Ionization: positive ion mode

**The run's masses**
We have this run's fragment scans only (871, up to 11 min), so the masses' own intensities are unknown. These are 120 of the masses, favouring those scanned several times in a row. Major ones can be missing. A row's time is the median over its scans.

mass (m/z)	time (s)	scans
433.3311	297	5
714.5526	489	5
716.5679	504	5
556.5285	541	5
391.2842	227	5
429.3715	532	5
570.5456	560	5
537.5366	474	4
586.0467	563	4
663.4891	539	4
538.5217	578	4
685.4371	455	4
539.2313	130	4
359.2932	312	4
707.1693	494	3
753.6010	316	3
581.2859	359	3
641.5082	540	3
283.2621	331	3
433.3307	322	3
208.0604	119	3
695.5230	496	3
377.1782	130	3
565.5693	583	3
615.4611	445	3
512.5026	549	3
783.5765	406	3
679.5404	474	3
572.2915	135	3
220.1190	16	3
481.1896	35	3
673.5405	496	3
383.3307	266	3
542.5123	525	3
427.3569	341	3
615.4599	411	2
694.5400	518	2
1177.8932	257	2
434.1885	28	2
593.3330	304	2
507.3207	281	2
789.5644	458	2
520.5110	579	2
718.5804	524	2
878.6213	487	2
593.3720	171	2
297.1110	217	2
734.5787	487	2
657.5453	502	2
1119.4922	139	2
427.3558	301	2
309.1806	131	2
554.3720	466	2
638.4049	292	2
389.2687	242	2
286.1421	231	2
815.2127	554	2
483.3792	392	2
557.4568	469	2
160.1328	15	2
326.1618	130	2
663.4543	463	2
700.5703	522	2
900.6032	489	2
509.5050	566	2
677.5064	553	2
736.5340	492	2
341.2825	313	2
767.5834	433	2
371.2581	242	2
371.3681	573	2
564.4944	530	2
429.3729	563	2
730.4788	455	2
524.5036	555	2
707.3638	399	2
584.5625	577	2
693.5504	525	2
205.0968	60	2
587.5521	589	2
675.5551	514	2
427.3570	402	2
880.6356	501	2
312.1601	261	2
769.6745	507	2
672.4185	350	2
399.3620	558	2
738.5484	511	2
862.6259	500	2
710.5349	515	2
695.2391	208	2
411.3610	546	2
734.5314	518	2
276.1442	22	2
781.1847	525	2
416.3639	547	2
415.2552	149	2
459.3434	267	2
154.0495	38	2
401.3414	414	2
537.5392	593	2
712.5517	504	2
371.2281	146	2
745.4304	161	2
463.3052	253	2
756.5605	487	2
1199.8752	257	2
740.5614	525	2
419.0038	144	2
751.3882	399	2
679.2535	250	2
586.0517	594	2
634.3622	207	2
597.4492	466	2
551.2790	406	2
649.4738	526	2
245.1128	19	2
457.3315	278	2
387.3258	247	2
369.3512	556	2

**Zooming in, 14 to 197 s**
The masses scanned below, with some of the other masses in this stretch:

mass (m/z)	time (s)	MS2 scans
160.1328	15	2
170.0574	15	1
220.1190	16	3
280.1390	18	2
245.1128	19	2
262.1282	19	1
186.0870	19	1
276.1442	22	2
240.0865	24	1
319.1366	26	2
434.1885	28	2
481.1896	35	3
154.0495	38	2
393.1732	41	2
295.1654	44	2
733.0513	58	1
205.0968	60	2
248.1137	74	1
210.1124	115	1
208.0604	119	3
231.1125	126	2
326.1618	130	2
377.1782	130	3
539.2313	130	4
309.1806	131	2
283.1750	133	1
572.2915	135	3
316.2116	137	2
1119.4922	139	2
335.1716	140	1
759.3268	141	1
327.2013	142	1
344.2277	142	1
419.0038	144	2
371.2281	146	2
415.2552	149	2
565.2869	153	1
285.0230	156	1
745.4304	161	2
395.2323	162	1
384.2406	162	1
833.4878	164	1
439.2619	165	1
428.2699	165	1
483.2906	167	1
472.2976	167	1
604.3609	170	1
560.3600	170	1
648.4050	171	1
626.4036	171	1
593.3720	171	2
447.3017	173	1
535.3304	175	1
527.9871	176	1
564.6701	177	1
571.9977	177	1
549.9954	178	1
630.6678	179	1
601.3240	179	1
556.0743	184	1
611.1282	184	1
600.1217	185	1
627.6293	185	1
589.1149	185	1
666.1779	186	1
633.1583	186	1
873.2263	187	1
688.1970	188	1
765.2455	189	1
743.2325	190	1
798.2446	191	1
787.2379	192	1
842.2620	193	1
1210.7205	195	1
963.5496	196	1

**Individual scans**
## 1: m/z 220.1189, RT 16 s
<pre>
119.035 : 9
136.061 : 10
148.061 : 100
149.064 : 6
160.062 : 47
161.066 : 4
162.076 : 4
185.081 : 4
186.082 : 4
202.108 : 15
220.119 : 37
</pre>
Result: Mass differences fit H2O to 202.108. Tentatively Zeatin, CC(=CCNc1nc[nH]c2ncnc1-2)CO (C10H13N5O, [M+H]+). Confidence 0.51. Likely class: Imidazopyrimidines.
Ranked candidates for C10H13N5O [M+H]+:
  Zeatin, CC(=CCNc1nc[nH]c2ncnc1-2)CO, p=51%
  CC1(C)OC1CNc1ncnc2nc[nH]c12 (in silico), p=7%
  3-ethyl-1-(7H-purin-6-yl)azetidin-3-ol, CCC1(O)CN(c2ncnc3nc[nH]c23)C1, p=4%
  other, p=38%

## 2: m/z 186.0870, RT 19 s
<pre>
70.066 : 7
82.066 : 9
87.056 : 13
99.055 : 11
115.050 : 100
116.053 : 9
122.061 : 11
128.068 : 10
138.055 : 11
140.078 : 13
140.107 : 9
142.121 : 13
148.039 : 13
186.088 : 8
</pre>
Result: Ion formula probably C7H12N3O3+. Confidence 0.52.

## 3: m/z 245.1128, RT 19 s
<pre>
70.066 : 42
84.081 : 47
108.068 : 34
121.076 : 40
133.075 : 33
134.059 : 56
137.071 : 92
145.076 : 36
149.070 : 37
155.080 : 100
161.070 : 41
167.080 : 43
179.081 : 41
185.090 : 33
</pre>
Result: Mass differences fit C2H4O2 to 185.090. C10H17N2O5+; most likely C10H16N2O5 as [M+H]+. No structure assigned. This scan alone may not settle the call. Confidence 0.91.

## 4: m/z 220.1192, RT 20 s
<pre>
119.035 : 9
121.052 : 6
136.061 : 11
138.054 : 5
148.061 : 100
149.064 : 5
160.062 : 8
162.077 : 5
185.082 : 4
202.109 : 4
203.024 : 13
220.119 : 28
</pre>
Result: Tentatively Zeatin, CC(=CCNc1nc[nH]c2ncnc1-2)CO (C10H13N5O, [M+H]+). Confidence 0.58. Likely class: Imidazopyrimidines.
Ranked candidates for C10H13N5O [M+H]+:
  Zeatin, CC(=CCNc1nc[nH]c2ncnc1-2)CO, p=58%
  3-ethyl-1-(7H-purin-6-yl)azetidin-3-ol, CCC1(O)CN(c2ncnc3nc[nH]c23)C1, p=9%
  other, p=33%

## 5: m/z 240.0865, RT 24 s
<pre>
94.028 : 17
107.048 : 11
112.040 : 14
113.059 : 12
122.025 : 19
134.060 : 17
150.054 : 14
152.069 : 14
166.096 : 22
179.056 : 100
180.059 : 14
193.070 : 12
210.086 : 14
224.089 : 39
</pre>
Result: Mass differences fit C6H10O4 to 94.028. Assigned product ions: 122.025 C6H4NO2+, 94.028 C5H4NO+. Ion formula probably C11H14NO5+. Confidence 0.65.

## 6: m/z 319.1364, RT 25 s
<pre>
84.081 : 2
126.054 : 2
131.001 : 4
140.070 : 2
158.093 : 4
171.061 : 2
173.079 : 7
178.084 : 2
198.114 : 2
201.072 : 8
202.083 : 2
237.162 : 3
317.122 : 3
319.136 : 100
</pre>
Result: Mass differences fit C6H10O4 to 173.079. By mass alone: 84.081 C5H10N+. Possible markers: 84.081 (lysine or pipecolate immonium). No confident formula. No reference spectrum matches.

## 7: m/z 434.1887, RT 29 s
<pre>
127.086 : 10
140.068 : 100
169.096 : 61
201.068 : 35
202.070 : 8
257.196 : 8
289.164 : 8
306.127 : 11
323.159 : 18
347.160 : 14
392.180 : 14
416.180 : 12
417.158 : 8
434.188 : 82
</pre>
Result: Mass differences fit H2O to 416.180, C2H2O to 392.180. C17H32N5O4S2+; most likely C17H31N5O4S2 as [M+H]+. No structure assigned. This scan alone may not settle the call. Confidence 0.81.

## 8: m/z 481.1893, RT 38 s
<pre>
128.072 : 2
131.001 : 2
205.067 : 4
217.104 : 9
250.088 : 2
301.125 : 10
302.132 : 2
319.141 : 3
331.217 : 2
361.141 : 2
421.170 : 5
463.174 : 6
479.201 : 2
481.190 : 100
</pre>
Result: Mass differences fit H2O to 463.174, C2H4O2 to 421.170, C6H12O6 to 301.125. C18H34NaO13+; most likely C18H34O13 as [M+Na]+. No structure assigned. This scan alone may not settle the call. Confidence 0.90.

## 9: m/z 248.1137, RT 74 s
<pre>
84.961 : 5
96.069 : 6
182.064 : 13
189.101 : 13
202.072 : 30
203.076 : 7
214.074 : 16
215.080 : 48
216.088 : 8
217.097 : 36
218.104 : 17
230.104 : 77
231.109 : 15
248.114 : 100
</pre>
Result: Mass differences fit H2O to 230.104, CH2O to 218.104, CH4O to 216.088, C2H6O to 202.072. Peaks explained: 230.104 C11H12N5O+, 202.072 C9H8N5O+. C11H14N5O2+; most likely C11H13N5O2 as [M+H]+. No structure assigned. Confidence 0.76.
Ranked candidates for C11H13N5O2 [M+H]+:
  CC(CO)c1cn2c3nc[nH]c3c(=O)n(C)c2n1 (in silico), p=17%
  other, p=83%

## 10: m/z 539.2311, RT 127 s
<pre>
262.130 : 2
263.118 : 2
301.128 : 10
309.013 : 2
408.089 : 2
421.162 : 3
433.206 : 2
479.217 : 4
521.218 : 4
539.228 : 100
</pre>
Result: Mass differences fit H2O to 521.218. Ion formula probably C28H32FN4O6+. Confidence 0.59.
Ranked candidates for C28H31FN4O6 [M+H]+:
  NC(=O)c1ccc(CNC(=O)c2nc(-c3ccc(F)cc3)n(CCC(O)CC(O)CC(=O)O)c2C2CC2)cc1, p=42%
  other, p=58%

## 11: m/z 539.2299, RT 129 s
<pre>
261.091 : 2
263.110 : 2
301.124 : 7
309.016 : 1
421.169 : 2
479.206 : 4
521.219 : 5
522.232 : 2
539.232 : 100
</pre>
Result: Mass differences fit H2O to 521.219, C2H4O2 to 479.206. Ranked ion formulas (unconfirmed): C27H41O7P2+ 0.54. Top candidate: [M+H]+ of C27H40O7P2. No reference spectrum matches.

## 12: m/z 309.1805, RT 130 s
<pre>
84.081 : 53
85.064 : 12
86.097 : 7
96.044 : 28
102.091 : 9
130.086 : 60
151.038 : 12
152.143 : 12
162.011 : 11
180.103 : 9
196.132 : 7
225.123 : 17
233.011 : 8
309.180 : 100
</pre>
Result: By mass alone: 86.097 C5H12N+, 84.081 C5H10N+. Possible markers: 84.081 (lysine or pipecolate immonium). Ranked ion formulas (unconfirmed): C16H25N2O4+ 0.48. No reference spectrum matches.

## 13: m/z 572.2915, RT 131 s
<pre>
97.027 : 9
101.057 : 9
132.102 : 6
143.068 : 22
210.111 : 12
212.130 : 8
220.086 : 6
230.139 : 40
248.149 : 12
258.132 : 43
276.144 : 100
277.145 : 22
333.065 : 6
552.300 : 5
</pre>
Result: C24H46NO14+; most likely C24H45NO14 as [M+H]+. No structure assigned. Confidence 0.73.

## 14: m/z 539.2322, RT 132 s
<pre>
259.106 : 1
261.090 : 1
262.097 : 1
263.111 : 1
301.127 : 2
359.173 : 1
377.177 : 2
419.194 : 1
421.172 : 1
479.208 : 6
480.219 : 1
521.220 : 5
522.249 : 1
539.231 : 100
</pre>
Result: Mass differences fit H2O to 521.220, C2H4O2 to 479.208, C6H10O5 to 377.177. Ranked ion formulas (unconfirmed): C24H35N4O10+ 0.09. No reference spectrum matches.

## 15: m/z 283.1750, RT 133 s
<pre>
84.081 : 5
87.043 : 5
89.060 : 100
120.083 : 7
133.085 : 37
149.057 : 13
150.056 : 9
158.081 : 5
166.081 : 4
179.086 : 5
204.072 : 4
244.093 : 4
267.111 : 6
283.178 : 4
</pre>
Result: Tentatively Hexaethylene glycol, OCCOCCOCCOCCOCCOCCO (C12H26O7, [M+H]+). This scan alone may not settle the call. Confidence 0.54.
Ranked candidates for C12H26O7 [M+H]+:
  Hexaethylene glycol, OCCOCCOCCOCCOCCOCCO, p=54%
  other, p=46%

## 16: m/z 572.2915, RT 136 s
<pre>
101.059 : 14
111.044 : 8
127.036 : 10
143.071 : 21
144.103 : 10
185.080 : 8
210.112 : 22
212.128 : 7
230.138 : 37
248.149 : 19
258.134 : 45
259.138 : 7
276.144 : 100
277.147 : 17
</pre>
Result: C24H46NO14+; most likely C24H45NO14 as [M+H]+. No structure assigned. Confidence 0.73.

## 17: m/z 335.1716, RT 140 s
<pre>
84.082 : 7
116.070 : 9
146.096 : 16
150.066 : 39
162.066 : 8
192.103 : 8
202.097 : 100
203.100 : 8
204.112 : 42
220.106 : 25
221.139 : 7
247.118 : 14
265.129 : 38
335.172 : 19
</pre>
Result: Ranked ion formulas (unconfirmed): C16H23N4O4+ 0.58. Top candidate: [M+H]+ of C16H22N4O4. If C16H23N4O4+: assigned ions: 265.129 C12H17N4O3+, 204.112 C11H14N3O+, 202.097 C11H12N3O+, 150.066 C7H8N3O+. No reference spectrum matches.

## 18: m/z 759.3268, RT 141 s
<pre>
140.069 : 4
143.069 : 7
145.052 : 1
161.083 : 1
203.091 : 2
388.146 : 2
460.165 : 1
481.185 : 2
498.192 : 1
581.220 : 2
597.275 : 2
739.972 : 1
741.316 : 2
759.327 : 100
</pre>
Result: Mass differences fit H2O to 741.316, C6H10O5 to 597.275. Ranked ion formulas (unconfirmed): C45H47N2O9+ 0.14. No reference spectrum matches.

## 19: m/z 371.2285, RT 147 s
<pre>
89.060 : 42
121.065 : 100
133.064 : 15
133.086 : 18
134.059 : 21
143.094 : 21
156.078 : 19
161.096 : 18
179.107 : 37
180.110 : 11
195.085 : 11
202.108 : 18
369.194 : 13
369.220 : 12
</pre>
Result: Likely Octaethylene glycol, OCCOCCOCCOCCOCCOCCOCCOCCO (C16H34O9, [M+H]+). This scan alone may not settle the call. Confidence 0.74.
Ranked candidates for C16H34O9 [M+H]+:
  Octaethylene glycol, OCCOCCOCCOCCOCCOCCOCCOCCO, p=74%
  other, p=26%

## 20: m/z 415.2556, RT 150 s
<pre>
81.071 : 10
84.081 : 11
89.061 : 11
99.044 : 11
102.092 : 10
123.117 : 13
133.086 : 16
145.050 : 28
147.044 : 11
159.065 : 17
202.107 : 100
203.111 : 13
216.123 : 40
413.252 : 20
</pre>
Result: By mass alone: 123.117 C9H15+, 89.061 C4H9O2+, 84.081 C5H10N+, 81.071 C6H9+. No confident formula. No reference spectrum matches.

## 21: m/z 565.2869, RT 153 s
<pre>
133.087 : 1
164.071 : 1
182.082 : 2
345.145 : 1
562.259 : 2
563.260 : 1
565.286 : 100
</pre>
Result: Ion formula probably C24H46NaO13+. This ion alone may not settle the call.

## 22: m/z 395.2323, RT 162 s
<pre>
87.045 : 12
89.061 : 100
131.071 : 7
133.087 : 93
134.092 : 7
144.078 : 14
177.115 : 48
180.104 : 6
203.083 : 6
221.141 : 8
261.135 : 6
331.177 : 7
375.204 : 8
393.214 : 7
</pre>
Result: By mass alone: 89.061 C4H9O2+, 87.045 C4H7O2+. Possible markers: 89.061 (polyethylene glycol unit). No confident formula. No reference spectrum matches.

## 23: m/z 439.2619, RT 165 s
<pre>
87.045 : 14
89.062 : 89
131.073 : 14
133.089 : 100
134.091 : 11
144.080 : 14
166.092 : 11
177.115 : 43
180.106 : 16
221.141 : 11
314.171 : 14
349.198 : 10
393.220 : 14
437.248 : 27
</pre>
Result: Mass differences fit C2H6O to 393.220. By mass alone: 87.045 C4H7O2+. No confident formula. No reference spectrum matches.

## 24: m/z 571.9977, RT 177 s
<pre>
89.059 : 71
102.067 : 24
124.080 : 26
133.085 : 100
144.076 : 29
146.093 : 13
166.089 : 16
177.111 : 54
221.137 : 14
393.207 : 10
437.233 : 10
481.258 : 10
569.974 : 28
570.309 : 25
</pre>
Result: By mass alone: 89.059 C4H9O2+. Possible markers: 89.059 (polyethylene glycol unit). No confident formula. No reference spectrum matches.

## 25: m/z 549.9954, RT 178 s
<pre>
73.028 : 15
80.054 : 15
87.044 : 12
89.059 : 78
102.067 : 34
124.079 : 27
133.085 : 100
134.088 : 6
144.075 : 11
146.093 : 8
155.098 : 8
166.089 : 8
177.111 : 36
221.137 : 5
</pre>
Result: By mass alone: 89.059 C4H9O2+, 87.044 C4H7O2+, 73.028 C3H5O2+. Possible markers: 89.059 (polyethylene glycol unit). No confident formula. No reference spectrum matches.

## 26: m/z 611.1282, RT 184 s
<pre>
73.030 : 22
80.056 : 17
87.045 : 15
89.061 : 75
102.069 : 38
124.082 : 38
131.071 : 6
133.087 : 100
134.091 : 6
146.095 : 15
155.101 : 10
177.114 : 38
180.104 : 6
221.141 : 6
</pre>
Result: By mass alone: 89.061 C4H9O2+, 87.045 C4H7O2+, 73.030 C3H5O2+. Possible markers: 89.061 (polyethylene glycol unit). No confident formula. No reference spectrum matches.

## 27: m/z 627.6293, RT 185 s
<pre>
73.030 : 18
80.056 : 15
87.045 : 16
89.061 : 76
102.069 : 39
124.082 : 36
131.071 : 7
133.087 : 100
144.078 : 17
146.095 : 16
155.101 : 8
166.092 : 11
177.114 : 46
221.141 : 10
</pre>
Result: By mass alone: 89.061 C4H9O2+, 87.045 C4H7O2+, 73.030 C3H5O2+. Possible markers: 89.061 (polyethylene glycol unit). No confident formula. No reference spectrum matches.

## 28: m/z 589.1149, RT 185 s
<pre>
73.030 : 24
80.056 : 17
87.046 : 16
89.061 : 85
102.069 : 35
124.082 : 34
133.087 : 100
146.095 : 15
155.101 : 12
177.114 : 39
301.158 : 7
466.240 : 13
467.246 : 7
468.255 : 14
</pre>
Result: By mass alone: 89.061 C4H9O2+, 87.046 C4H7O2+, 73.030 C3H5O2+. Possible markers: 89.061 (polyethylene glycol unit). No confident formula. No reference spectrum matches.

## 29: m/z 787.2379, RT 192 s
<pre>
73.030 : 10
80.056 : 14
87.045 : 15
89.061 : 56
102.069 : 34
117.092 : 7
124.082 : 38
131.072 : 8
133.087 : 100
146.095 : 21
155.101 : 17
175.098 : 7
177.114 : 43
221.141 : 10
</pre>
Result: By mass alone: 117.092 C6H13O2+, 89.061 C4H9O2+, 87.045 C4H7O2+, 73.030 C3H5O2+. Possible markers: 89.061 (polyethylene glycol unit). No confident formula. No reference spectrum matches.

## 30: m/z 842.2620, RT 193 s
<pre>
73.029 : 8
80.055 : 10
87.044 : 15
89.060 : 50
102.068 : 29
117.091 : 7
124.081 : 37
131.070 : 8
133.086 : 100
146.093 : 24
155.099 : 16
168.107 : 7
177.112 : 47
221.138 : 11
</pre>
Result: By mass alone: 89.060 C4H9O2+, 87.044 C4H7O2+, 73.029 C3H5O2+. Possible markers: 89.060 (polyethylene glycol unit). No confident formula. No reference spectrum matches.

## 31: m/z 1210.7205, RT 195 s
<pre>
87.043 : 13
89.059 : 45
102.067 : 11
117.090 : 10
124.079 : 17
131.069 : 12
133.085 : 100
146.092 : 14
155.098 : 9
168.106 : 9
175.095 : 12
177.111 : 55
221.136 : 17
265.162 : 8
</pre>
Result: By mass alone: 89.059 C4H9O2+, 87.043 C4H7O2+. Possible markers: 89.059 (polyethylene glycol unit). No confident formula. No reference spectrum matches.

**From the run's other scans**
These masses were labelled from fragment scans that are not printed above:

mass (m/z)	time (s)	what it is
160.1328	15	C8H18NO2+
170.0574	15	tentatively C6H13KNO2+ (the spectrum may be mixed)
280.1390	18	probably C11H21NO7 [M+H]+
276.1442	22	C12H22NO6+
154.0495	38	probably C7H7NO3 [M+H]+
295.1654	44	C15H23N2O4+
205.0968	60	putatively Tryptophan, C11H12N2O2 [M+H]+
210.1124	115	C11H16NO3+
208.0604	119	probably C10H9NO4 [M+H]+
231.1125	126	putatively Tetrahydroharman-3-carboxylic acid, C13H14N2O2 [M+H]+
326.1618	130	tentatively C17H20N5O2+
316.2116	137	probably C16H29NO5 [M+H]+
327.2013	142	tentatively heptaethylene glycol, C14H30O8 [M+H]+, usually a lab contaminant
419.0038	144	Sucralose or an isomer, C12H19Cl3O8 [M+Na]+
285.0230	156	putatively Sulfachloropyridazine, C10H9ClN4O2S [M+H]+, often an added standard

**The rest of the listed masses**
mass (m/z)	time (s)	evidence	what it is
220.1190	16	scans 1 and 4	tentatively Zeatin, C10H13N5O [M+H]+
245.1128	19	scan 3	probably C10H16N2O5 [M+H]+
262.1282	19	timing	probably [M+H-H2O]+ of the molecule that gives 280.1390 (C11H21NO7)
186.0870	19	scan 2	tentatively C7H12N3O3+
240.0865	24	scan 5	tentatively C11H14NO5+
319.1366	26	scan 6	unlabelled
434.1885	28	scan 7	probably C17H31N5O4S2 [M+H]+
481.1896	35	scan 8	probably C18H34O13 [M+Na]+
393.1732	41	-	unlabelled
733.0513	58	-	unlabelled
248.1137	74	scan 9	probably C11H13N5O2 [M+H]+
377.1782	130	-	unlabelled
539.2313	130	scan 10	tentatively C28H32FN4O6+
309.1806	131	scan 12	unlabelled
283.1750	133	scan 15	tentatively Hexaethylene glycol, C12H26O7 [M+H]+, usually a lab contaminant
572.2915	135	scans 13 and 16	probably C24H45NO14 [M+H]+
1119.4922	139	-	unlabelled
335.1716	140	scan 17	unlabelled
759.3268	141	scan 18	unlabelled
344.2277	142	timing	probably [M+NH4]+ of the molecule that gives 327.2013 (tentatively heptaethylene glycol), usually a lab contaminant
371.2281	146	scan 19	likely Octaethylene glycol, C16H34O9 [M+H]+, usually a lab contaminant
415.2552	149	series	likely an ethoxylated polymer, one of a series with steps of C2H4O
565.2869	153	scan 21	tentatively C24H46NaO13+
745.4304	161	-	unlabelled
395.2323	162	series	likely an ethoxylated polymer, one of a series with steps of C2H4O
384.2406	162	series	likely an ethoxylated polymer, one of a series with steps of C2H4O
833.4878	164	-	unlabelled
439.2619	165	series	likely an ethoxylated polymer, one of a series with steps of C2H4O
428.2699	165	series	likely an ethoxylated polymer, one of a series with steps of C2H4O
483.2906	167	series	likely an ethoxylated polymer, one of a series with steps of C2H4O
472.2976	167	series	likely an ethoxylated polymer, one of a series with steps of C2H4O
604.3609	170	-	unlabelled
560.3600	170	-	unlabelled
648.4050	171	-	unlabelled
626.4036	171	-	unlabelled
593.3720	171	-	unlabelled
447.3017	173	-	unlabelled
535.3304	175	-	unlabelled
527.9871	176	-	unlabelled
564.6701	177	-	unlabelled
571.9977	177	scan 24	unlabelled
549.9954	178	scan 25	unlabelled
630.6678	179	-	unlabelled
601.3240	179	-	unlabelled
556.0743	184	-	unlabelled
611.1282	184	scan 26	unlabelled
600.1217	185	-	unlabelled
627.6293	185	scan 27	unlabelled
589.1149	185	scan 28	unlabelled
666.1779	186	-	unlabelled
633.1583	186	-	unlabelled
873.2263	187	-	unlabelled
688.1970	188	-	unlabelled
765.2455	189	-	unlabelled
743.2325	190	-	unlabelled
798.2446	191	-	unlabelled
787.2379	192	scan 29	unlabelled
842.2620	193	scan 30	unlabelled
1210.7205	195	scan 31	unlabelled
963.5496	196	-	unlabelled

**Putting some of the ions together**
- At 18 s, 2 masses probably come from one molecule, C11H21NO7: 280.1390 [M+H]+ and 262.1282 [M+H-H2O]+.
- At 142 s, 2 masses probably come from one molecule, tentatively heptaethylene glycol (C14H30O8), usually a lab contaminant: 327.2013 [M+H]+ and 344.2277 [M+NH4]+.